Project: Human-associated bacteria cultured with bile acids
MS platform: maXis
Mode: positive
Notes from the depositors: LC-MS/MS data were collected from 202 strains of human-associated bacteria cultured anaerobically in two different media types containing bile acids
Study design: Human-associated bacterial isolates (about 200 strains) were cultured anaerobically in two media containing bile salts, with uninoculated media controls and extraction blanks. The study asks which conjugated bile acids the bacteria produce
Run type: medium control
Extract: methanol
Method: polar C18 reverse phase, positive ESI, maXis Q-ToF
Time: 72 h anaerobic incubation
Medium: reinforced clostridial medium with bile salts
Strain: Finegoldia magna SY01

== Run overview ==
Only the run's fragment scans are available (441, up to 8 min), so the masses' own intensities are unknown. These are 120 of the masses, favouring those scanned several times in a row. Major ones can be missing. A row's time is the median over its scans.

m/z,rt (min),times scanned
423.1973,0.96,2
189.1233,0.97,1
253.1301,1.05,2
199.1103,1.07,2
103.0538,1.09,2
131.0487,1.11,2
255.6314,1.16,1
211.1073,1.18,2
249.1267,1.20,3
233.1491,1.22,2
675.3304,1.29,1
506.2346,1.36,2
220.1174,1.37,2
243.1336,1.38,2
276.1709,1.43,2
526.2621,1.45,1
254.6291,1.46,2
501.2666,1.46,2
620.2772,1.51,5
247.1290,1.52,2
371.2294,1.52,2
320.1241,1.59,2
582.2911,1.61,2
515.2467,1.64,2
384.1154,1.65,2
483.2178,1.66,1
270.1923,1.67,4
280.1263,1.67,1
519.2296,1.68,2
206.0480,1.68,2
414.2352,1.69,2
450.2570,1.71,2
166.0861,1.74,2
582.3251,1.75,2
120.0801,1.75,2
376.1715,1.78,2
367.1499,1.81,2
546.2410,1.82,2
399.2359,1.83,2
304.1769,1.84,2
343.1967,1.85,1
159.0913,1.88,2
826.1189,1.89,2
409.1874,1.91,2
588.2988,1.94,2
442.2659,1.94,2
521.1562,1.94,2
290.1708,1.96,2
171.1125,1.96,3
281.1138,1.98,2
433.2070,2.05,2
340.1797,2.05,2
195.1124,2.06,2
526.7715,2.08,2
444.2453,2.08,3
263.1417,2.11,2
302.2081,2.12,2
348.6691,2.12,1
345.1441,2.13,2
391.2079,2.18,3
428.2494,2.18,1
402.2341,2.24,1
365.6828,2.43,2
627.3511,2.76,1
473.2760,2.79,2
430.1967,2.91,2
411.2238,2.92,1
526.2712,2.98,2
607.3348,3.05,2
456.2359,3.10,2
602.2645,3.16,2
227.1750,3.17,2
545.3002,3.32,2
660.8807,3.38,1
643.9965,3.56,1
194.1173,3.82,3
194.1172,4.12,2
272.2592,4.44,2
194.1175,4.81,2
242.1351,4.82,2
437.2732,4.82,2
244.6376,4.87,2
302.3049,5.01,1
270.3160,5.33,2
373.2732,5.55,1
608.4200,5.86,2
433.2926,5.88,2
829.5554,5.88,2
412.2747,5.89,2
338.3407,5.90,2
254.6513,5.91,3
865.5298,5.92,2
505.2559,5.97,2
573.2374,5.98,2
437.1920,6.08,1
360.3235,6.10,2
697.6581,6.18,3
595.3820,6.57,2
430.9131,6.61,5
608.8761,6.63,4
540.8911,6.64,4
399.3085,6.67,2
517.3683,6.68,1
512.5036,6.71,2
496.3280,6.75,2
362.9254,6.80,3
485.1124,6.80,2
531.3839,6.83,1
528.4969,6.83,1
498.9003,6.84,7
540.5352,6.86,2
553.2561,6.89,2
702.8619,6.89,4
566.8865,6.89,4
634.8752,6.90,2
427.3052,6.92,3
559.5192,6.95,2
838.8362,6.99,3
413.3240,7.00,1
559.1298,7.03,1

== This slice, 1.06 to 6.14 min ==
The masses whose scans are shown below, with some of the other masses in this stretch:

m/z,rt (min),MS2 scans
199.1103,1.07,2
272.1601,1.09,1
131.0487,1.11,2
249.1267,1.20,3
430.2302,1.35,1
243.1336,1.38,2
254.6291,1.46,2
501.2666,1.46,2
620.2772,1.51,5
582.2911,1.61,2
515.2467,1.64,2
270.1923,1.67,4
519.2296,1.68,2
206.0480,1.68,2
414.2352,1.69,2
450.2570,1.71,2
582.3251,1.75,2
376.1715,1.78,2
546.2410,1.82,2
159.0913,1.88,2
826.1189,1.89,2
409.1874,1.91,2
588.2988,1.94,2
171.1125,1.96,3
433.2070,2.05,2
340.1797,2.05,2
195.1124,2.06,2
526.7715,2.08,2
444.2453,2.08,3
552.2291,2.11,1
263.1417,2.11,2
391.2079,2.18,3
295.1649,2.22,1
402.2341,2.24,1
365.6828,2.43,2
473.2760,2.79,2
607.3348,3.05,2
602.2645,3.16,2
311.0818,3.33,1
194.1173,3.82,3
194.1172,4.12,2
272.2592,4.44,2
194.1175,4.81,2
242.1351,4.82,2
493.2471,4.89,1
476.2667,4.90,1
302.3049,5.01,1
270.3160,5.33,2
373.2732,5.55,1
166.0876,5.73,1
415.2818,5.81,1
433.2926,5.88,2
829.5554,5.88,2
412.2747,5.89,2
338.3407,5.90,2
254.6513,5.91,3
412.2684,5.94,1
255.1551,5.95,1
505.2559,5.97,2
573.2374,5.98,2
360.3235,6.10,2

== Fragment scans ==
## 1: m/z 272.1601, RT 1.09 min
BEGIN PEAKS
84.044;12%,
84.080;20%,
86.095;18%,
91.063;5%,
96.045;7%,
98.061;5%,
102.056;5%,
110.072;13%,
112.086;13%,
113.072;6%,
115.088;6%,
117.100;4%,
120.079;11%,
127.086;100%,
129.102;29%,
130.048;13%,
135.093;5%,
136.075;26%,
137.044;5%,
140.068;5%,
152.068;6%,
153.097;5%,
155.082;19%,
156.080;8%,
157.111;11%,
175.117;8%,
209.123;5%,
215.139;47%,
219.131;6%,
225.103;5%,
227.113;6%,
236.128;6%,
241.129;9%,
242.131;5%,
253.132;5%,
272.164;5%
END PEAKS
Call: Ion formula C12H22N3O4+; adduct and structure open.
Structure candidates for C12H21N3O4 [M+H]+, most likely first: Gly-Pro-Val, CC(C)C(NC(=O)C1CCCN1C(=O)CN)C(=O)O, p=0.21; something else, p=0.79
Fragment ions: 84.044 C4H6NO+; 84.080 C5H10N+; 96.045 C5H6NO+; 110.072 C5H8N3+; 112.086 C5H10N3+; 127.086 C6H11N2O+; 129.102 C6H13N2O+; 136.075 C8H10NO+; 155.082 C7H11N2O2+; 215.139 C10H19N2O3+

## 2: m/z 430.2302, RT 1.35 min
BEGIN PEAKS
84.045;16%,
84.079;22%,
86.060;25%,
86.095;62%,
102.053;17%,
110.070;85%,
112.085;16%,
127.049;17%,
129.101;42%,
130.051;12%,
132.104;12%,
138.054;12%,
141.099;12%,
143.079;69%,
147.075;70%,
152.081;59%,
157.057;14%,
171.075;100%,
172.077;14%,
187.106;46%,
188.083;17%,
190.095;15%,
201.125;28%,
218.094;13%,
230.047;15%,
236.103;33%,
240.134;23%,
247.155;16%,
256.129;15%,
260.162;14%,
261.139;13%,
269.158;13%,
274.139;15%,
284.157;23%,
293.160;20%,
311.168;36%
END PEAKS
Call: Ion C18H32N5O7+, likely [M+H]+ of C18H31N5O7; structure open.
Fragment ions: 84.045 C4H6NO+; 86.060 C4H8NO+; 130.051 C5H8NO3+; 138.054 C7H8NO2+; 171.075 C5H9N5O2+•; 188.083 C12H12O2+•; 201.125 C12H15N3+•; 218.094 C13H14O3+•; 236.103 C11H14N3O3+; 240.134 C11H18N3O3+; 256.129 C11H18N3O4+; 274.139 C11H20N3O5+; 284.157 C8H22N5O6+

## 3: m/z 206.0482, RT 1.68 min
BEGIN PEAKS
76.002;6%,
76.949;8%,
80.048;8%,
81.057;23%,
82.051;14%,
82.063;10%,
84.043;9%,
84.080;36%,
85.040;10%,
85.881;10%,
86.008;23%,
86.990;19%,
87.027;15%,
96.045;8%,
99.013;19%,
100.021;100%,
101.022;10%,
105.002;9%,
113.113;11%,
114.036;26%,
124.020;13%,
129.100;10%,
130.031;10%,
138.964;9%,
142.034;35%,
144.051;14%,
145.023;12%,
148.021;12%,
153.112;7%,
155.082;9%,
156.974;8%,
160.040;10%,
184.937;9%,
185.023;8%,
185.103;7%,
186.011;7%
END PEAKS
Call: Ion formula C7H12NO4S+; adduct and structure open.
Structure candidates for C7H11NO4S [M+H]+, most likely first: Dacisteine, CC(=O)NC(CSC(C)=O)C(=O)O, p=0.22; 1,4-thiazepane-3,5-dicarboxylic acid, O=C(O)C1CCSCC(C(=O)O)N1, p=0.10; 3-(carboxymethyl)-4-sulfanylpyrrolidine-2-carboxylic acid, O=C(O)CC1C(S)CNC1C(=O)O, p=0.06; something else, p=0.62
Fragment ions: 76.002 CH2NO3+; 84.080 C5H10N+; 86.990 C3H3OS+; 87.027 C4H7S+; 96.045 C5H6NO+; 100.021 C4H6NS+; 114.036 C5H8NS+

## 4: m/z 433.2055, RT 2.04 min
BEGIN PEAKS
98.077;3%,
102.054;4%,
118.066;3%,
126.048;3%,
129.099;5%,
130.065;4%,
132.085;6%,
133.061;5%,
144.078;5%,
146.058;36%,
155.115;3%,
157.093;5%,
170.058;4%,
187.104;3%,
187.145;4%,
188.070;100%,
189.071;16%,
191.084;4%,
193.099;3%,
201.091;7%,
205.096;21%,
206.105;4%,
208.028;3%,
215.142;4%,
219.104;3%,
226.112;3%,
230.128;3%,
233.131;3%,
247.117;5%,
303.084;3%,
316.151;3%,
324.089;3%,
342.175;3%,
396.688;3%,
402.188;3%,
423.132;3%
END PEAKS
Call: Ion C21H29N4O6+, likely [M+H]+ of C21H28N4O6; structure open.
Fragment ions: 102.054 C4H8NO2+; 130.065 C9H8N+; 133.061 C4H9N2O3+; 146.058 C7H6N4+•; 187.145 C9H19N2O2+; 188.070 C11H10NO2+; 201.091 C13H13O2+; 205.096 C11H13N2O2+; 247.117 C11H19O6+

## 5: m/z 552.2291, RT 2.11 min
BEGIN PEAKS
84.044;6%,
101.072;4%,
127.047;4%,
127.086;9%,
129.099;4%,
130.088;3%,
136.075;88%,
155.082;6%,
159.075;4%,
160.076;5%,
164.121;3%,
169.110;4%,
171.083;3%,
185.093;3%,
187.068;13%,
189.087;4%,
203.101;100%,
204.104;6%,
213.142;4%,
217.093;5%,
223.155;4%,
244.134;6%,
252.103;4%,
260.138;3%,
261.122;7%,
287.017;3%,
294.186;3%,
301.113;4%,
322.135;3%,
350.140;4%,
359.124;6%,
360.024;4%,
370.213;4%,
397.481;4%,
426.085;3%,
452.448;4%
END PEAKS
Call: Ion C24H34N5O10+, likely [M+H]+ of C24H33N5O10; structure open.
Structure candidates for C24H33N5O10 [M+H]+, most likely first: CC(NC(=O)C(N)CC(=O)O)C(=O)NC(Cc1ccc(O)cc1)C(=O)N1CCCC1C(=O)NC(CO)C(=O)O, p=0.54; something else, p=0.46
Fragment ions: 84.044 C4H6NO+; 127.086 C6H11N2O+; 136.075 C8H10NO+; 155.082 C7H11N2O2+; 160.076 C10H10NO+; 217.093 C7H13N4O4+; 244.134 C15H18NO2+; 252.103 C16H14NO2+; 359.124 C18H19N2O6+

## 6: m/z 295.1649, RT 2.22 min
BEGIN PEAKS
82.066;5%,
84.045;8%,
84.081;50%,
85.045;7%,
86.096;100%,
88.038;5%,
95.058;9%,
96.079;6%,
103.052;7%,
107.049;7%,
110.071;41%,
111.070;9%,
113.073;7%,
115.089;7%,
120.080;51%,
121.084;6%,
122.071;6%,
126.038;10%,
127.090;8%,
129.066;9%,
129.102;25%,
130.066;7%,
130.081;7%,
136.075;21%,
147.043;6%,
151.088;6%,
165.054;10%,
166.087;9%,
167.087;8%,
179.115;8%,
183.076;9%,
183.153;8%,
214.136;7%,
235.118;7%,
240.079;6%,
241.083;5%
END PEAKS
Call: Ion C15H23N2O4+, likely [M+H]+ of C15H22N2O4; structure open.
Structure candidates for C15H22N2O4 [M+H]+, most likely first: H-Leu-Tyr-OH, CC(C)CC(N)C(=O)NC(Cc1ccc(O)cc1)C(=O)O, p=0.10; something else, p=0.90
Fragment ions: 84.045 C4H6NO+; 84.081 C5H10N+; 86.096 C5H12N+; 107.049 C7H7O+; 129.066 C5H9N2O2+; 129.102 C6H13N2O+; 136.075 C8H10NO+; 147.043 C9H7O2+; 165.054 C9H9O3+; 166.087 C9H12NO2+; 167.087 C13H11+; 183.076 C8H11N2O3+

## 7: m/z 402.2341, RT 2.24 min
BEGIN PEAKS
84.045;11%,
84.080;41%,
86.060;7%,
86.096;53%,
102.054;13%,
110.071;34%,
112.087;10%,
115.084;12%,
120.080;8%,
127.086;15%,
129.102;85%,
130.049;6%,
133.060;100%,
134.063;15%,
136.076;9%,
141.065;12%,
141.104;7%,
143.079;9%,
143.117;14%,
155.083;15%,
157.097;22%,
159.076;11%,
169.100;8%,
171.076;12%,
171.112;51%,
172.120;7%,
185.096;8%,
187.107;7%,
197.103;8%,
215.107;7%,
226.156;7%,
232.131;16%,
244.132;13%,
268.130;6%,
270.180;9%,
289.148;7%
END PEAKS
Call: Ion C17H32N5O6+, likely [M+H]+ of C17H31N5O6; structure open.
Structure candidates for C17H31N5O6 [M+H]+, most likely first: CC(C)CC(N)C(=O)NCC(=O)NC(C(=O)NC(CC(N)=O)C(=O)O)C(C)C (in silico), p=0.06; CCC(C)C(N)C(=O)NCC(=O)NC(C(=O)NC(CC(N)=O)C(=O)O)C(C)C (in silico), p=0.04; something else, p=0.90
Fragment ions: 84.045 C4H6NO+; 84.080 C5H10N+; 86.060 C4H8NO+; 86.096 C5H12N+; 110.071 C5H8N3+; 112.087 C5H10N3+; 127.086 C6H11N2O+; 129.102 C6H13N2O+; 133.060 C4H9N2O3+; 136.076 C8H10NO+; 141.065 C6H9N2O2+; 143.117 C7H15N2O+; 157.097 C7H13N2O2+; 159.076 C6H11N2O3+; 171.076 C7H11N2O3+; 171.112 C8H15N2O2+; 172.120 C6H14N5O+; 185.096 C13H13O+; 187.107 C8H15N2O3+; 215.107 C14H15O2+; 226.156 C11H20N3O2+; 244.132 C15H18NO2+; 268.130 C12H18N3O4+

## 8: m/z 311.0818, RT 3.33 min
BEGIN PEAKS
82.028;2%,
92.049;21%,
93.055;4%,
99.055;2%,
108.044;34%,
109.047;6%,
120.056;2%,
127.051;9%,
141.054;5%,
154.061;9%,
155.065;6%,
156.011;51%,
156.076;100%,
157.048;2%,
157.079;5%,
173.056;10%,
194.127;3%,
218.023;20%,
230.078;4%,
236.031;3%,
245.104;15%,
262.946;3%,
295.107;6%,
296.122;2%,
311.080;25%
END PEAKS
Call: Ion formula C12H15N4O4S+; adduct and structure open. Likely class: Benzene and substituted derivatives.
Fragment ions: 92.049 C6H6N+; 108.044 C6H6NO+; 141.054 C7H9O3+; 154.061 C6H8N3O2+; 155.065 C7H11N2S+; 156.011 C6H6NO2S+; 156.076 C6H10N3O2+; 173.056 C6H9N2O4+; 218.023 C6H8N3O4S+; 245.104 C12H13N4O2+; 311.080 precursor

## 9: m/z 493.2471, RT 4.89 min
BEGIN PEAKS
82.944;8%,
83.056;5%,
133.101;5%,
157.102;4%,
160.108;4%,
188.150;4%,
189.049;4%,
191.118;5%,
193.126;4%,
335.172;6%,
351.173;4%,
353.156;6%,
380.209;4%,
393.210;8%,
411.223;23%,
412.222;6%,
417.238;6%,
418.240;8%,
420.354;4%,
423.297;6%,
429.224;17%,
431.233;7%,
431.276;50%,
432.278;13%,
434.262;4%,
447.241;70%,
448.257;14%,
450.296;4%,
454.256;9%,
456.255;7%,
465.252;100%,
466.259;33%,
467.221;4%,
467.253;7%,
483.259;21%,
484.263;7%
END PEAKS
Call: Tentative composition C27H33N4O5+. A better scan would help confirm this.
Fragment ions: 133.101 C10H13+; 157.102 C12H13+; 160.108 C6H14N3O2+; 191.118 C11H15N2O+; 335.172 C16H23N4O4+; 393.210 C26H25N4+; 412.222 C23H30N3O4+; 429.224 C23H31N3O5+•; 447.241 C26H31N4O3+; 465.252 C26H33N4O4+

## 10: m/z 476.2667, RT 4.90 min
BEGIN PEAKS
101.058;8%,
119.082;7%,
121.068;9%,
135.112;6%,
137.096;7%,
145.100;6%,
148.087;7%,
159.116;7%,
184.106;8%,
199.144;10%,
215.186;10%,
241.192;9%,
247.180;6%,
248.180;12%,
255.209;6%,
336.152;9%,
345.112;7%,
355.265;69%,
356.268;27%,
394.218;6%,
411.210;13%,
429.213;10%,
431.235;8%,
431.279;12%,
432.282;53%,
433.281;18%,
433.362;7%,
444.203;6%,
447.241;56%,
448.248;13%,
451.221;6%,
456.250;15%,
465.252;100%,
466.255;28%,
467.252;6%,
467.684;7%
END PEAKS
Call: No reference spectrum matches. No confident formula. By mass alone: 159.116 C12H15+, 145.100 C11H13+, 135.112 C5H15N2O2+.

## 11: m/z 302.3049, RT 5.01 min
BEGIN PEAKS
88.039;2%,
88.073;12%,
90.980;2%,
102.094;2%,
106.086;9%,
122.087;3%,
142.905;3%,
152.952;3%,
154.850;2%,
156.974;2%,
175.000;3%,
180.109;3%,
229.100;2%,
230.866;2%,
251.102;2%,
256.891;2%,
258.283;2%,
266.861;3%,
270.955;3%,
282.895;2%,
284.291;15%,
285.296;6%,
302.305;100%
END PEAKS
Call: Ion formula C18H40NO2+; adduct and structure open.

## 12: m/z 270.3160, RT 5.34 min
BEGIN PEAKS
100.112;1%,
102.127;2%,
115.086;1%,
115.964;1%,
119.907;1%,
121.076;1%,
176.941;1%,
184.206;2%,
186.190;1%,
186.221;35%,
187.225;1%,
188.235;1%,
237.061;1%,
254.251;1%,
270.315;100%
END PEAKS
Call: Ion formula C18H40N+; adduct and structure open. A better scan would help confirm this.
Fragment ions: 100.112 C6H14N+; 102.127 C6H16N+; 184.206 C12H26N+; 186.221 C12H28N+; 270.315 precursor

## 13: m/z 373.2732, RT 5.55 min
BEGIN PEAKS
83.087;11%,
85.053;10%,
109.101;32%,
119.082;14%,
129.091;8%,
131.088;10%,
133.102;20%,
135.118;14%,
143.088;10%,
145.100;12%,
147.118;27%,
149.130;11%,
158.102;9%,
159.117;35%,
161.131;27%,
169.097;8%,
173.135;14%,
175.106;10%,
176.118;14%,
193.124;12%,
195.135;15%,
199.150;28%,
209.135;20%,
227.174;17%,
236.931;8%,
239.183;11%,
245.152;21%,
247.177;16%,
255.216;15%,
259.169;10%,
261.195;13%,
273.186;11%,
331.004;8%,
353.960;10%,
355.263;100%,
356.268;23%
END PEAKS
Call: Ion formula C24H37O3+; adduct and structure open.

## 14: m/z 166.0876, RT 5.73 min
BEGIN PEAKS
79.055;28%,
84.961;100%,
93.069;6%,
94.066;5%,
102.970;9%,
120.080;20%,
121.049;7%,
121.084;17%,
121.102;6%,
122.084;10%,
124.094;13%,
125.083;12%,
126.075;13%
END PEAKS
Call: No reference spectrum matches. No confident formula. By mass alone: 94.066 C6H8N+, 93.069 C7H9+, 79.055 C6H7+.

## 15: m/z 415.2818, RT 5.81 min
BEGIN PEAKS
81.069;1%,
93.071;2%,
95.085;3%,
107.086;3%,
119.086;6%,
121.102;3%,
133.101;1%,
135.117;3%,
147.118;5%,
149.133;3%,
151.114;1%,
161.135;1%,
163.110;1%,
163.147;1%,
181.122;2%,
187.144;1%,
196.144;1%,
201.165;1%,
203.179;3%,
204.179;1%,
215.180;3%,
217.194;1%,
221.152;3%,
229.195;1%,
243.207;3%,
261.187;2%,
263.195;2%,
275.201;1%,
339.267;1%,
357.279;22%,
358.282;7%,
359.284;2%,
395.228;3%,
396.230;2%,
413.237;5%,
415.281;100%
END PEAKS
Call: [M+Na]+ of C24H40O4; probably Deoxycholic acid, CC(CCC(=O)O)C1CCC2C3CCC4CC(O)CCC4(C)C3CC(O)C12C or a near isomer.
Structure candidates for C24H40O4 [M+Na]+, most likely first: Deoxycholic acid, CC(CCC(=O)O)C1CCC2C3CCC4CC(O)CCC4(C)C3CC(O)C12C, p=0.33; CC(CCC(=O)O)C1CCC2C3CCC4CC(O)CCC4(C)C3C(O)CC12C, p=0.08; CC(CCC(=O)O)C1CC(O)C2C3CCC4CC(O)CCC4(C)C3CCC12C, p=0.04; Avideoxycholic acid, CC(CCC(=O)O)C1C(O)CC2C3CCC4CC(O)CCC4(C)C3CCC21C, p=0.04; 1beta,3alpha-Dihydroxy-5beta-cholan-24-oic Acid, CC(CCC(=O)O)C1CCC2C3CCC4CC(O)CC(O)C4(C)C3CCC12C, p=0.03; something else, p=0.48
Fragment ions: 81.069 C6H9+; 95.085 C7H11+; 107.086 C8H11+; 119.086 C9H11+; 133.101 C10H13+; 135.117 C10H15+; 147.118 C11H15+; 149.133 C11H17+; 163.110 C9H16NaO+; 181.122 C11H17O2+; 203.179 C15H23+; 215.180 C16H23+; 221.152 C12H22NaO2+; 229.195 C17H25+; 275.201 C18H27O2+; 357.279 C24H37O2+; 415.281 precursor

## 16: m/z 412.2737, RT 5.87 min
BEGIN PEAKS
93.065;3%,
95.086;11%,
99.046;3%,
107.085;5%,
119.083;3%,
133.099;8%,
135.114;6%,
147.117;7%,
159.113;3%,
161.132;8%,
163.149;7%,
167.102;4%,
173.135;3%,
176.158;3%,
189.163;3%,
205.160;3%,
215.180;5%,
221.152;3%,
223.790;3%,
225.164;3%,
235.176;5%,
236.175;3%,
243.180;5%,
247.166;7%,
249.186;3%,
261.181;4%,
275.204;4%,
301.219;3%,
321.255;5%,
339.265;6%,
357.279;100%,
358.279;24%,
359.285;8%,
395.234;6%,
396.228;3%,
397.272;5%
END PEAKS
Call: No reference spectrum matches. No confident formula. By mass alone: 161.132 C12H17+, 147.117 C11H15+, 95.086 C7H11+.

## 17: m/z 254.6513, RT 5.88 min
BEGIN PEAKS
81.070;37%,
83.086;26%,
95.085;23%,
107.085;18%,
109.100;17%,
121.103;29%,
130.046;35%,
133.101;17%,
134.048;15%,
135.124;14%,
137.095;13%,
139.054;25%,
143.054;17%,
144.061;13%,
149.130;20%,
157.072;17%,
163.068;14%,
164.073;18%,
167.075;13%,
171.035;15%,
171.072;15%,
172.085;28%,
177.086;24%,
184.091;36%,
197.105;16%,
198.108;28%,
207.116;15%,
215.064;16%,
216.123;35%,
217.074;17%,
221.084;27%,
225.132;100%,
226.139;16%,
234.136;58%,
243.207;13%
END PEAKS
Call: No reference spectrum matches. No confident formula.

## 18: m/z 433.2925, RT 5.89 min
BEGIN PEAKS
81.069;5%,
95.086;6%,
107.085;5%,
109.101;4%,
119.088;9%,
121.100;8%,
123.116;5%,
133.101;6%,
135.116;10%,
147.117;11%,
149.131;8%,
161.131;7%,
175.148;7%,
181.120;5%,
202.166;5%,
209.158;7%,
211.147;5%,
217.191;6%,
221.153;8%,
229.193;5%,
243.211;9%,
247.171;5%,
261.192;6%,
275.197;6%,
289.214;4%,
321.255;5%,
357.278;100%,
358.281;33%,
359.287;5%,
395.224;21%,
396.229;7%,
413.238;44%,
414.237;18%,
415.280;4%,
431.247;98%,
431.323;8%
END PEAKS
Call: Ion formula C24H42NaO5+; adduct and structure open. Another ion of the same compound would help confirm this. Some main peaks are unassigned, so the spectrum may be mixed.

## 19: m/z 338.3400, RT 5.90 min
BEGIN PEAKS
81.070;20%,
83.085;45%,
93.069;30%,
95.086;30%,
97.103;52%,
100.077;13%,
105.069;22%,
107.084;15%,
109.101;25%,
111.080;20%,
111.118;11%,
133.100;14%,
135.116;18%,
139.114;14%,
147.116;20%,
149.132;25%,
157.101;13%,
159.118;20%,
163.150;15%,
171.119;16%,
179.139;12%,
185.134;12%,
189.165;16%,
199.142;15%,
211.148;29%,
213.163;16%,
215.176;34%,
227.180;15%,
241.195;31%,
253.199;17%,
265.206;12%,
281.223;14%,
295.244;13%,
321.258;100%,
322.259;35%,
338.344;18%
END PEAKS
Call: Tentative composition C22H44NO+. A better scan would help confirm this.

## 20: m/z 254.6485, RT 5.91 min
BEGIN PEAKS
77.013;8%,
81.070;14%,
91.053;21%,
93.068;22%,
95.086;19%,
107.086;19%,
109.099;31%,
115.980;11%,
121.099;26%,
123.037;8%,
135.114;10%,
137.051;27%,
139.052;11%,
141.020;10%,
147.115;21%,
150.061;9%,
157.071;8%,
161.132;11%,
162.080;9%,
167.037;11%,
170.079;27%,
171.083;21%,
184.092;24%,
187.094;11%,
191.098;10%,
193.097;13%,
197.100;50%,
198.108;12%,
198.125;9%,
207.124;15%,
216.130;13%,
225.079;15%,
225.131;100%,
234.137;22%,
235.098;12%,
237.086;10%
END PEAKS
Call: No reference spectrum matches. No confident formula.

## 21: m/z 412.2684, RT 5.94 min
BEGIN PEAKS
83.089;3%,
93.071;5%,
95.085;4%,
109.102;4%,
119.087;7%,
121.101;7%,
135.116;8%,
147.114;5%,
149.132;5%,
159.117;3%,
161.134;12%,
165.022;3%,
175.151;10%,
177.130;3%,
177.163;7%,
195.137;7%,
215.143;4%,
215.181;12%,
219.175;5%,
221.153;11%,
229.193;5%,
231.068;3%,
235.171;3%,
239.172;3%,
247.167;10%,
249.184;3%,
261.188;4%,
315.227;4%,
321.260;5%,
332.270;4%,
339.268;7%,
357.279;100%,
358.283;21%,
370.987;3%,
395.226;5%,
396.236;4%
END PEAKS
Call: Tentative composition C22H38NO6+. A better scan would help confirm this. Some main peaks are unassigned, so the spectrum may be mixed.

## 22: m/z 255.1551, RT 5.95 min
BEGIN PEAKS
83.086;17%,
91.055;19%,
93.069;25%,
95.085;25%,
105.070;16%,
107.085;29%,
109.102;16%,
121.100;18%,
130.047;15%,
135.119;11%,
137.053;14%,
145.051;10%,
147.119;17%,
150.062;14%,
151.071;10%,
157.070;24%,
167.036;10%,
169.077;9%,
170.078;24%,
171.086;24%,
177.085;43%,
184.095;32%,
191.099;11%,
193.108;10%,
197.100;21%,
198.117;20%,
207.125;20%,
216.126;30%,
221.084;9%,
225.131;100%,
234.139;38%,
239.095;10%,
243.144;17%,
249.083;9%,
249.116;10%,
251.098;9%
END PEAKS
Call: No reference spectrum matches. No confident formula. By mass alone: 91.055 C7H7+, 83.086 C6H11+.

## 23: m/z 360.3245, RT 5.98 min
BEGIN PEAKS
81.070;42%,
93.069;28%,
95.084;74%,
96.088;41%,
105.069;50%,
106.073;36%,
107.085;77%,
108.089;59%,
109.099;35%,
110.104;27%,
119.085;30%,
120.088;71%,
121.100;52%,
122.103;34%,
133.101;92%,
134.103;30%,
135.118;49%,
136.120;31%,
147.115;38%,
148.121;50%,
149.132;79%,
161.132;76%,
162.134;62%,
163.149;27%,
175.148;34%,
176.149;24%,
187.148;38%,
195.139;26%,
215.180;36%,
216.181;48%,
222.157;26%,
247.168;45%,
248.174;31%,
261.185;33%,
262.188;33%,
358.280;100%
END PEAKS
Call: Tentative composition C24H42NO+. A better scan would help confirm this. Some main peaks are unassigned, so the spectrum may be mixed.

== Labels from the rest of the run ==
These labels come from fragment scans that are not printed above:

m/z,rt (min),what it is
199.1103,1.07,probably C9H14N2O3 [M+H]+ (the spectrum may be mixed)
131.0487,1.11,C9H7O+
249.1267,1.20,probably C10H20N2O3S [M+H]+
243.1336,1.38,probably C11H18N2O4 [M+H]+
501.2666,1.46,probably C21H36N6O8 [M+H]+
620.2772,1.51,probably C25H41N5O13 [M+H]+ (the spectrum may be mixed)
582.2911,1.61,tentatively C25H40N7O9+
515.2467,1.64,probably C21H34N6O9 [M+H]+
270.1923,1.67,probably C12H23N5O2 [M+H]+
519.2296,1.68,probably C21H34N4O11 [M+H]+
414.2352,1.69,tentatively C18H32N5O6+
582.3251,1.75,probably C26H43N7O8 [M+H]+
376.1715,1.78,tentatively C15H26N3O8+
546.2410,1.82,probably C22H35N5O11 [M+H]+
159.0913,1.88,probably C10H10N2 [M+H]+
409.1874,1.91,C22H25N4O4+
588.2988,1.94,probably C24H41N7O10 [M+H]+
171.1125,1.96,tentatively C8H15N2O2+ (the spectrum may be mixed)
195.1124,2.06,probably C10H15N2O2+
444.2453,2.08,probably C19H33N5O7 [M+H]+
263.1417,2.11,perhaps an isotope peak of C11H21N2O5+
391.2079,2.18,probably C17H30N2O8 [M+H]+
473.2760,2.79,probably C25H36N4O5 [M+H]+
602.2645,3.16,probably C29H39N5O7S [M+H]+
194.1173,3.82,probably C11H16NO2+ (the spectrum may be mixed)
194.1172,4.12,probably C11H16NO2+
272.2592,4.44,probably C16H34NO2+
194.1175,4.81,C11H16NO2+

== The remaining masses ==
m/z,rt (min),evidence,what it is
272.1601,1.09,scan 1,C12H22N3O4+
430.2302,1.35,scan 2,probably C18H31N5O7 [M+H]+
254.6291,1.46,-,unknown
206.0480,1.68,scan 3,C7H12NO4S+
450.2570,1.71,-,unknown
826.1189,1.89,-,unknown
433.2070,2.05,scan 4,probably C21H28N4O6 [M+H]+
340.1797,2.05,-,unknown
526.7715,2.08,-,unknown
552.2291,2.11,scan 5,probably C24H33N5O10 [M+H]+
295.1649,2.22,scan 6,probably C15H22N2O4 [M+H]+
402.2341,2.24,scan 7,probably C17H31N5O6 [M+H]+
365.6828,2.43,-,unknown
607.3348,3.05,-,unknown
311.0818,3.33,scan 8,C12H15N4O4S+
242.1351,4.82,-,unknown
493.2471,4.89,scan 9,tentatively C27H33N4O5+
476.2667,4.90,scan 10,unknown
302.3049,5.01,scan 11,probably C18H40NO2+
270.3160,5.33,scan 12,probably C18H40N+
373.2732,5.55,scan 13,probably C24H37O3+
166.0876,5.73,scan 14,unknown
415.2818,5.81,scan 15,"likely Deoxycholic acid or an isomer, C24H40O4 [M+Na]+"
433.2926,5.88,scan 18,probably C24H42NaO5+ (the spectrum may be mixed)
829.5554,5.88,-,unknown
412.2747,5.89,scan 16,unknown
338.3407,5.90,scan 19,tentatively C22H44NO+
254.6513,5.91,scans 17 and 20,unknown
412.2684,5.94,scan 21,tentatively C22H38NO6+ (the spectrum may be mixed)
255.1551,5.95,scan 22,unknown
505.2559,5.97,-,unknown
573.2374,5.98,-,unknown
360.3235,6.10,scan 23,tentatively C24H42NO+ (the spectrum may be mixed)